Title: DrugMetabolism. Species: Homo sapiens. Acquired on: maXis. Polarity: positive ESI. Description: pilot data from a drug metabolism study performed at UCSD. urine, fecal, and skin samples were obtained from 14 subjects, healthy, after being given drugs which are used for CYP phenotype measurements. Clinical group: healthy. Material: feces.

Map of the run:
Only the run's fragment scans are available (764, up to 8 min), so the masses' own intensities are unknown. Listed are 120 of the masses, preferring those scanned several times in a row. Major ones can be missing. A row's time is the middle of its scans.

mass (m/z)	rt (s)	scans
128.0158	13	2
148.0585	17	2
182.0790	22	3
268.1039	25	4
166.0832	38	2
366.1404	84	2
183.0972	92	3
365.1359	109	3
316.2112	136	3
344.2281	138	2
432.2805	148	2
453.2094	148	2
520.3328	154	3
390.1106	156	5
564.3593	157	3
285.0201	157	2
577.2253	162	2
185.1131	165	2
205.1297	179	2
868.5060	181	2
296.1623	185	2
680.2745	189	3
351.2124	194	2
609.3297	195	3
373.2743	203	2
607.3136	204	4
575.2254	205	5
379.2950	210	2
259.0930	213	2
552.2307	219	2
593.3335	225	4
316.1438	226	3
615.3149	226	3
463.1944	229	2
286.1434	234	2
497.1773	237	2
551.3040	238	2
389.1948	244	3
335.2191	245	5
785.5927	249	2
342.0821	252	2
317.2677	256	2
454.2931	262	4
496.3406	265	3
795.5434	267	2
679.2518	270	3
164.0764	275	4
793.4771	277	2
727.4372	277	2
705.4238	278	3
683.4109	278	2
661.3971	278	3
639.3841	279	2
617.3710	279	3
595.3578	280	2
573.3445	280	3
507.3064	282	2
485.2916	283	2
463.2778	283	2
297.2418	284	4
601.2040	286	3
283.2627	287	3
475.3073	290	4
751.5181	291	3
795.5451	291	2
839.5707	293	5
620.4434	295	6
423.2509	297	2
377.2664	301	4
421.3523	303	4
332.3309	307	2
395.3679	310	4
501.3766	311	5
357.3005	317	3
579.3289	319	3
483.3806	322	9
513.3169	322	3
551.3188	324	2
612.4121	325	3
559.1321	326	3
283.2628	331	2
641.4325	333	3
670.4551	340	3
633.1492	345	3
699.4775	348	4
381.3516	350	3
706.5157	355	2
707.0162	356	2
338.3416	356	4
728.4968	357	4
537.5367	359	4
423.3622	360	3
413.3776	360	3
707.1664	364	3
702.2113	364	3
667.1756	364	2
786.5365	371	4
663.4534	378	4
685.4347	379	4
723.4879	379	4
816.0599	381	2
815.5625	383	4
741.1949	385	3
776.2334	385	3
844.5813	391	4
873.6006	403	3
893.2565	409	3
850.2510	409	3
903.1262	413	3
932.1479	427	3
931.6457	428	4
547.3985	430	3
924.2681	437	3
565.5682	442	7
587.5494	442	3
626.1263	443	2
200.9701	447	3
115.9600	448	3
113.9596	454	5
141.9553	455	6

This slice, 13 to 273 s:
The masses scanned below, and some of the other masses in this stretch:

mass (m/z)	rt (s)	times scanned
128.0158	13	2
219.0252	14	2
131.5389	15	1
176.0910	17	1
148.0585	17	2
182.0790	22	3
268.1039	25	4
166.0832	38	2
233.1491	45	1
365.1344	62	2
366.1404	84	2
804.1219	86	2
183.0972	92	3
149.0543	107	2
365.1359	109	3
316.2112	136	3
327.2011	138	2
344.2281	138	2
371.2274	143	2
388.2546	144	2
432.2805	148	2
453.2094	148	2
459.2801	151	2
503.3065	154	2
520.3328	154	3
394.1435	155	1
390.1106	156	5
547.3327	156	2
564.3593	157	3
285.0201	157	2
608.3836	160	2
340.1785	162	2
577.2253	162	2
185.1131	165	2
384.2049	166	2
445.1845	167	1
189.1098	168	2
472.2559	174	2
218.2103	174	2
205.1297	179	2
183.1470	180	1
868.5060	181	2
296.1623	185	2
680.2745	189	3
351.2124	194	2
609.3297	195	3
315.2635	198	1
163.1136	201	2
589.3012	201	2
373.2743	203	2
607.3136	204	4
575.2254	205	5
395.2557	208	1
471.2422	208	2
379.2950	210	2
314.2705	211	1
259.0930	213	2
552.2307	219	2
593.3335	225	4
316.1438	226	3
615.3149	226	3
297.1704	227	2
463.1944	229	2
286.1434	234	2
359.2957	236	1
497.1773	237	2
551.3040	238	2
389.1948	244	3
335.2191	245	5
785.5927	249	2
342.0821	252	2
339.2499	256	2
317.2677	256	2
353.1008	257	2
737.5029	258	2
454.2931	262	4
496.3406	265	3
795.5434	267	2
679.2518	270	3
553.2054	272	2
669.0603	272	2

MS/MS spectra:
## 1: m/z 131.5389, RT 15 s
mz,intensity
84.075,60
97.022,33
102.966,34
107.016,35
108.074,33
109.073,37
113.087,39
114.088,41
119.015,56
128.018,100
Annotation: No confident match or formula.

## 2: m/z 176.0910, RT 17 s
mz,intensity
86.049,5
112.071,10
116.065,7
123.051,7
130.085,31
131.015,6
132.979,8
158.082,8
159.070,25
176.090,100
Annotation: C7H14NO4+; most likely C7H13NO4 as [M+H]+. No structure assigned.

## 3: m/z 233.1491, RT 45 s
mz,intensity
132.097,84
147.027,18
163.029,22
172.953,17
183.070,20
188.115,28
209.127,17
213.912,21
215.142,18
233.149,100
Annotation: Ion formula C10H21N2O4+; adduct and structure open. A better scan would help confirm this.

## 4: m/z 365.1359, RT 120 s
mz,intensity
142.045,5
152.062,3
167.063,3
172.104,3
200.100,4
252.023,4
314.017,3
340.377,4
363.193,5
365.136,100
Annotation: Ion formula probably C20H22NaO5+. This ion alone may not settle the call.

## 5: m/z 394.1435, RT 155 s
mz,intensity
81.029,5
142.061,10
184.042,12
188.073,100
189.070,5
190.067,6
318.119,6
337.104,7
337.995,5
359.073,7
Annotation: Tentative formulas, best first: C18H24N3O5S+ 0.17.

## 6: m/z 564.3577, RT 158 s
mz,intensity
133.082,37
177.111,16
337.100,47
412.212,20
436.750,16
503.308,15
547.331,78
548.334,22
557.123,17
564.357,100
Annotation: Likely dodecaethylene glycol, OCCOCCOCCOCCOCCOCCOCCOCCOCCOCCOCCOCCO (C24H50O13, [M+NH4]+).

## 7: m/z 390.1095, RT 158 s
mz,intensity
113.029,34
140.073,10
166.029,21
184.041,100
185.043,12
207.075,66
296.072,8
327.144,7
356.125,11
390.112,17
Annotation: Likely cefprozil, CC=CC1=C(C(=O)O)N2C(=O)C(NC(=O)C(N)c3ccc(O)cc3)C2SC1 or a close isomer (C18H19N3O5S, [M+H]+). Likely class: Lactams.
Peak formulas, by exact mass: m/z 184.041 C8H10NO2S+ | m/z 207.075 C10H11N2O3+ | m/z 356.125 C18H18N3O5+ (loss of H2S) | m/z 390.112 C18H20N3O5S+ (precursor)

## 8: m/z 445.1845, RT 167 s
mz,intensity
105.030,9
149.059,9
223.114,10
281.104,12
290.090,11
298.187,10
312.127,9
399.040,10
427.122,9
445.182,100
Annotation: Ion formula C22H30NaO8+; adduct and structure open. This ion alone may not settle the call.

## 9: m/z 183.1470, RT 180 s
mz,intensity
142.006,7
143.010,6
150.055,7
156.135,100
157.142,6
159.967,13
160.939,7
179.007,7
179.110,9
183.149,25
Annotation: Ion formula probably C10H19N2O+. A better scan would help confirm this. Some main peaks are unassigned, so the spectrum may be mixed.

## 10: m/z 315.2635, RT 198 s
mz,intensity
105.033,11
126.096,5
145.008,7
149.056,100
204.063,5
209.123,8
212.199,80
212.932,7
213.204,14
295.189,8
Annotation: Ion formula C17H35N2O3+; adduct and structure open. A better scan would help confirm this. Some main peaks are unassigned, so the spectrum may be mixed.

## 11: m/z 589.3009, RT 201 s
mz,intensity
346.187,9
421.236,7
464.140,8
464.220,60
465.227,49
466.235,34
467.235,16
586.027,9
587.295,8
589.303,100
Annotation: Ion formula probably C33H41N4O6+. A better scan would help confirm this.
Peak formulas, by exact mass: m/z 465.227 C28H33O6+ | m/z 467.235 C30H31N2O3+ | m/z 589.303 C33H41N4O6+ (precursor)
Ranked candidates for C33H40N4O6 [M+H]+: 25% C=CC1=C(C)C(CC2=NC(=Cc3[nH]c(CC4NC(=O)C(C)=C4CC)c(C)c3CCC(=O)O)C(CCC(=O)O)=C2C)NC1=O | 3% CCC1=C(C)C(C=c2[nH]c(=Cc3[nH]c(CC4NC(=O)C(C)=C4CC)c(C)c3CCC(=O)O)c(CCC(=O)O)c2C)=NC1=O | 72% none of these

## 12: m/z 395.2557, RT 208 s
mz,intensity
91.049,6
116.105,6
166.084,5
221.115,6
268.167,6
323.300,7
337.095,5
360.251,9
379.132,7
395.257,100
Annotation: Ion formula C24H36NaO3+; adduct and structure open. This ion alone may not settle the call.

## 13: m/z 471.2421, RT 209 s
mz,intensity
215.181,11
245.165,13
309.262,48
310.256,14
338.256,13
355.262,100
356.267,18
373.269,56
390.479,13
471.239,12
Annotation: Ion formula probably C24H39O7S+. Likely class: Steroids and steroid derivatives.
Peak formulas, by exact mass: m/z 215.181 C13H27S+ | m/z 309.262 C20H37S+ | m/z 355.262 C21H39O2S+ | m/z 373.269 C24H37O3+ (loss of H2O4S) | m/z 471.239 C24H39O7S+ (precursor)

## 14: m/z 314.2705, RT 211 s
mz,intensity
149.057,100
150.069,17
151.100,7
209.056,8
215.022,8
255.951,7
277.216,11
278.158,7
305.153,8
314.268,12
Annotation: Ion formula C18H36NO3+; adduct and structure open. A better scan would help confirm this. Some main peaks are unassigned, so the spectrum may be mixed.

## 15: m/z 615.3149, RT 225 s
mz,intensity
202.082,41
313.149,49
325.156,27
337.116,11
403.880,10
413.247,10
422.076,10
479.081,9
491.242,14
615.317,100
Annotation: [M+Na]+ of C33H44N4O6; best candidate, uncertain: Urobilinogen, CCC1=C(C)C(Cc2[nH]c(Cc3[nH]c(CC4NC(=O)C(C)=C4CC)c(C)c3CCC(=O)O)c(CCC(=O)O)c2C)NC1=O. Likely class: Tetrapyrroles and derivatives. A better scan would help confirm this.
Ranked candidates for C33H44N4O6 [M+Na]+: 62% Urobilinogen, CCC1=C(C)C(Cc2[nH]c(Cc3[nH]c(CC4NC(=O)C(C)=C4CC)c(C)c3CCC(=O)O)c(CCC(=O)O)c2C)NC1=O | 8% CCC1=C(C)C(Cc2[nH]c(Cc3[nH]c(CC4NC(=O)C(CC)=C4C)c(C)c3CCC(=O)O)c(CCC(=O)O)c2C)NC1=O | 30% none of these

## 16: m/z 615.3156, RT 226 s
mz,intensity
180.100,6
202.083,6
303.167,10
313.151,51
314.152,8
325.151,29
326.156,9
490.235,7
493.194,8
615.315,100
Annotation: Ion formula probably C33H44N4NaO6+. Likely class: Tetrapyrroles and derivatives.
Ranked candidates for C33H44N4O6 [M+Na]+: 47% Urobilinogen, CCC1=C(C)C(Cc2[nH]c(Cc3[nH]c(CC4NC(=O)C(C)=C4CC)c(C)c3CCC(=O)O)c(CCC(=O)O)c2C)NC1=O | 53% none of these

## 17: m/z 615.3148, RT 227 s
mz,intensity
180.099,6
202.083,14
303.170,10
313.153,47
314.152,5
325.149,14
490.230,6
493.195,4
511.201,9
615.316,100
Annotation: [M+Na]+ of C33H44N4O6; best candidate, uncertain: Urobilinogen, CCC1=C(C)C(Cc2[nH]c(Cc3[nH]c(CC4NC(=O)C(C)=C4CC)c(C)c3CCC(=O)O)c(CCC(=O)O)c2C)NC1=O. Likely class: Tetrapyrroles and derivatives.
Ranked candidates for C33H44N4O6 [M+Na]+: 64% Urobilinogen, CCC1=C(C)C(Cc2[nH]c(Cc3[nH]c(CC4NC(=O)C(C)=C4CC)c(C)c3CCC(=O)O)c(CCC(=O)O)c2C)NC1=O | 9% CCC1=C(C)C(Cc2[nH]c(Cc3[nH]c(CC4NC(=O)C(CC)=C4C)c(C)c3CCC(=O)O)c(CCC(=O)O)c2C)NC1=O | 27% none of these

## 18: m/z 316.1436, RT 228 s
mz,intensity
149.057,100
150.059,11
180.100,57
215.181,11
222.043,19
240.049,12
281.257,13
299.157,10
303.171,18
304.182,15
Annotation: Unassigned.

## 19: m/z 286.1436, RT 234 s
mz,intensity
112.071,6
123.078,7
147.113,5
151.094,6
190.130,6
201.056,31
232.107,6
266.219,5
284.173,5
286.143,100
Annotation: Ion formula C17H20NO3+; adduct and structure open.

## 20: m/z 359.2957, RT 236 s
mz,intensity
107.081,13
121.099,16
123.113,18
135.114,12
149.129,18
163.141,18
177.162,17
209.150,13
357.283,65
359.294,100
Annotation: Ion formula probably C24H39O2+.

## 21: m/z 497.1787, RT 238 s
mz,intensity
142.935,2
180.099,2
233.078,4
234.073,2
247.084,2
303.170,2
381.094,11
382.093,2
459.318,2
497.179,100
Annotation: C25H30NaO9+; most likely C25H30O9 as [M+Na]+. No structure assigned. Likely class: Benzene and substituted derivatives. A better scan would help confirm this.
Peak formulas, by exact mass: m/z 381.094 C19H18NaO7+ | m/z 497.179 C25H30NaO9+ (precursor)

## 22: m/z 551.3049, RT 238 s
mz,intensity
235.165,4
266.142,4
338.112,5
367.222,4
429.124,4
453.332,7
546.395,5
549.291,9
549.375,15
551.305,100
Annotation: Unassigned.

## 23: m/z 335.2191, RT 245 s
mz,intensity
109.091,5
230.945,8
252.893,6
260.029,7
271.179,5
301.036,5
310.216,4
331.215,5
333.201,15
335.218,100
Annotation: Ion formula probably C18H32NaO4+. A better scan would help confirm this.

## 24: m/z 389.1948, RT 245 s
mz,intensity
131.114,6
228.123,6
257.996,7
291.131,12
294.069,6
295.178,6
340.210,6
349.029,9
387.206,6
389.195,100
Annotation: Ion formula probably C20H30NaO6+. A better scan would help confirm this.

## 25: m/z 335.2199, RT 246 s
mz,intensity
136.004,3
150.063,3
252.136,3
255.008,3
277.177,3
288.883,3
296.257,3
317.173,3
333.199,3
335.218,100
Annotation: Ion formula probably C18H32NaO4+. A better scan would help confirm this.

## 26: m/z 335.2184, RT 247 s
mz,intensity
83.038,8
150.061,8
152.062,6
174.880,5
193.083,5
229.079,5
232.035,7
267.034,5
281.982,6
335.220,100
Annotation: Ion formula probably C18H32NaO4+. A better scan would help confirm this.

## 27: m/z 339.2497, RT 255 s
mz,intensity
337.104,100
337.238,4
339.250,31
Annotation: Ion formula probably C18H36NaO4+. Some main peaks are unassigned, so the spectrum may be mixed.

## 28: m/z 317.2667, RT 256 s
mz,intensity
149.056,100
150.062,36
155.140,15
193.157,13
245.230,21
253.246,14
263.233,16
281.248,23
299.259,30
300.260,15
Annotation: Ion formula C18H37O4+; adduct and structure open. A better scan would help confirm this. Some main peaks are unassigned, so the spectrum may be mixed.

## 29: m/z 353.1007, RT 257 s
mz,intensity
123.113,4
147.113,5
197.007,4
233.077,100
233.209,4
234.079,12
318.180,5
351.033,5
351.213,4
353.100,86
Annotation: C18H18NaO6+; most likely C18H18O6 as [M+Na]+. No structure assigned. A better scan would help confirm this.
Peak formulas, by exact mass: m/z 197.007 C8H5O6+ | m/z 233.077 C11H14NaO4+ | m/z 353.100 C18H18NaO6+ (precursor)
Ranked candidates for C18H18O6 [M+Na]+: 14% 4-(2-hydroxybenzoyl)oxybutyl 2-hydroxybenzoate, O=C(OCCCCOC(=O)c1ccccc1O)c1ccccc1O (in silico) | 5% 3-(2-hydroxybenzoyl)oxybutyl 2-hydroxybenzoate, CC(CCOC(=O)c1ccccc1O)OC(=O)c1ccccc1O | 81% none of these

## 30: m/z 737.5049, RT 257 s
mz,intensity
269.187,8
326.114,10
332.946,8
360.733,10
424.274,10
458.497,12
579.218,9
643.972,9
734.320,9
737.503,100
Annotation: Ion formula probably C36H74NaO13+. This ion alone may not settle the call.

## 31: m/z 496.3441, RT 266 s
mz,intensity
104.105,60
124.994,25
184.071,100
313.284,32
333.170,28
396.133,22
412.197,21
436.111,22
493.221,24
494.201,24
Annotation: Ion formula C24H51NO7P+; adduct and structure open. A better scan would help confirm this.

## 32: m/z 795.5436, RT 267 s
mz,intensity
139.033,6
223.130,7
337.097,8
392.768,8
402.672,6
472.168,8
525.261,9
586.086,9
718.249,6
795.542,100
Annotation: Ion formula C39H80NaO14+; adduct and structure open. This ion alone may not settle the call.

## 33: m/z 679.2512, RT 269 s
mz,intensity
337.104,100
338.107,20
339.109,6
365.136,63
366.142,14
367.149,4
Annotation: Tentative formulas, best first: C40H39O10+ 0.16.

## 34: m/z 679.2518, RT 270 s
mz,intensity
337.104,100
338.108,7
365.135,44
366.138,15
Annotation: Ion formula probably C38H40NaO10+. This ion alone may not settle the call.

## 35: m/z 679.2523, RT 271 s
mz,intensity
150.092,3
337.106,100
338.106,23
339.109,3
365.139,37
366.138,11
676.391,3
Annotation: Ion formula probably C38H40NaO10+. This ion alone may not settle the call.

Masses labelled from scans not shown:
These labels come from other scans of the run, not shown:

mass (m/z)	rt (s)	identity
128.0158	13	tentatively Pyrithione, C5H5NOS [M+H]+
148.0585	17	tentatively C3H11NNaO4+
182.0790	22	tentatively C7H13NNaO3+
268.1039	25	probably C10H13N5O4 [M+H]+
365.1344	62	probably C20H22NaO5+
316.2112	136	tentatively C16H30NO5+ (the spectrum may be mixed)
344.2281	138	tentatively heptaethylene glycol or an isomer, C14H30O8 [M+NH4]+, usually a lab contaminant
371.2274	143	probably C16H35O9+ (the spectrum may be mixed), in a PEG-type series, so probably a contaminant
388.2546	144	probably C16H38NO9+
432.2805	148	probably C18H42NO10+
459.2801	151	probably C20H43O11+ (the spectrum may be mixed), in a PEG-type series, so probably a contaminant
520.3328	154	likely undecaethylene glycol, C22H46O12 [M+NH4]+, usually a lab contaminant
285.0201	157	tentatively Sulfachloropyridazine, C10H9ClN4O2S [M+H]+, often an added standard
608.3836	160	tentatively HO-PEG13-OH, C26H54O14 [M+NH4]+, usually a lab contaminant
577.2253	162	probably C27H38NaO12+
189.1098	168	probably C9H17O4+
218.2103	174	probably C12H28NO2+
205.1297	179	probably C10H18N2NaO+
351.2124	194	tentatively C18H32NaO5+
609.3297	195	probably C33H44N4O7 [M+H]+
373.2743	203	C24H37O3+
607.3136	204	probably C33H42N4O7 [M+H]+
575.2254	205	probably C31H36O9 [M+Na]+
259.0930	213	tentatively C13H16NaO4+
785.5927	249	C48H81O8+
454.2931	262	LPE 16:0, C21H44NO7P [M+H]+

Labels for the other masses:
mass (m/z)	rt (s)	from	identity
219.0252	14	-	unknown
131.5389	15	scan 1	unknown
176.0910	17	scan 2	probably C7H13NO4 [M+H]+
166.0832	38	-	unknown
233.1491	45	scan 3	probably C10H21N2O4+
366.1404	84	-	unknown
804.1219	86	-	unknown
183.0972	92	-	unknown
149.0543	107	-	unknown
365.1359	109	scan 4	tentatively C20H22NaO5+
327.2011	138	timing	probably [M+H]+ of the molecule that gives 344.2281 (tentatively heptaethylene glycol or an isomer), usually a lab contaminant
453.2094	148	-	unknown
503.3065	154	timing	probably [M+H]+ of the molecule that gives 520.3328 (likely undecaethylene glycol), usually a lab contaminant
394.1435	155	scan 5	unknown
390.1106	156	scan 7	likely cefprozil or an isomer, C18H19N3O5S [M+H]+
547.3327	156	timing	probably [M+H]+ of the molecule that gives 564.3593 (likely dodecaethylene glycol), usually a lab contaminant
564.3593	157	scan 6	likely dodecaethylene glycol, C24H50O13 [M+NH4]+, usually a lab contaminant
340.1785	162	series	probably a PEG-type polymer or detergent, one of a series 44.026 Da apart in neutral mass
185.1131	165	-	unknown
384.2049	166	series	probably a PEG-type polymer or detergent, one of a series 44.026 Da apart in neutral mass
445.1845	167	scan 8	probably C22H30NaO8+
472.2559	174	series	probably a PEG-type polymer or detergent, one of a series 44.026 Da apart in neutral mass
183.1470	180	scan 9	tentatively C10H19N2O+ (the spectrum may be mixed)
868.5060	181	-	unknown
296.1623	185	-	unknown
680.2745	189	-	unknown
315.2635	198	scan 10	probably C17H35N2O3+ (the spectrum may be mixed)
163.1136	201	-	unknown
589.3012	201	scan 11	tentatively C33H41N4O6+
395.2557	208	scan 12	probably C24H36NaO3+
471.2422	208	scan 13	tentatively C24H39O7S+
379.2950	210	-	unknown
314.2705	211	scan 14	probably C18H36NO3+ (the spectrum may be mixed)
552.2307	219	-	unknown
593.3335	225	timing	probably [M+H]+ of the molecule that gives 615.3149 (tentatively Urobilinogen)
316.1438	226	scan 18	unknown
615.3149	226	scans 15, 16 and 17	tentatively Urobilinogen, C33H44N4O6 [M+Na]+
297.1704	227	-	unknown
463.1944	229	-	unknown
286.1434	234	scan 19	probably C17H20NO3+
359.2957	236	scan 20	tentatively C24H39O2+
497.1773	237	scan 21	probably C25H30O9 [M+Na]+
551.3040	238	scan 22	unknown
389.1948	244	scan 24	tentatively C20H30NaO6+
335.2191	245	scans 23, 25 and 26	tentatively C18H32NaO4+
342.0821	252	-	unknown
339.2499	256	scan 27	tentatively C18H36NaO4+ (the spectrum may be mixed)
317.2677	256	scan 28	probably C18H37O4+ (the spectrum may be mixed)
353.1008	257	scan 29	probably C18H18O6 [M+Na]+
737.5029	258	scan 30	tentatively C36H74NaO13+
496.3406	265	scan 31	probably C24H51NO7P+
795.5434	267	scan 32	probably C39H80NaO14+
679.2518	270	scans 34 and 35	tentatively C38H40NaO10+
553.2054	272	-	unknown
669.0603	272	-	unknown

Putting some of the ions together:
- At 138 s, 2 masses probably come from one molecule, tentatively heptaethylene glycol or an isomer (C14H30O8), usually a lab contaminant: 344.2281 [M+NH4]+ and 327.2011 [M+H]+.
- At 154 s, 2 masses probably come from one molecule, likely undecaethylene glycol (C22H46O12), usually a lab contaminant: 520.3328 [M+NH4]+ and 503.3065 [M+H]+.
- At 157 s, 2 masses probably come from one molecule, likely dodecaethylene glycol (C24H50O13), usually a lab contaminant: 564.3593 [M+NH4]+ and 547.3327 [M+H]+.
- At 226 s, 2 masses probably come from one molecule, tentatively Urobilinogen (C33H44N4O6): 615.3149 [M+Na]+ and 593.3335 [M+H]+.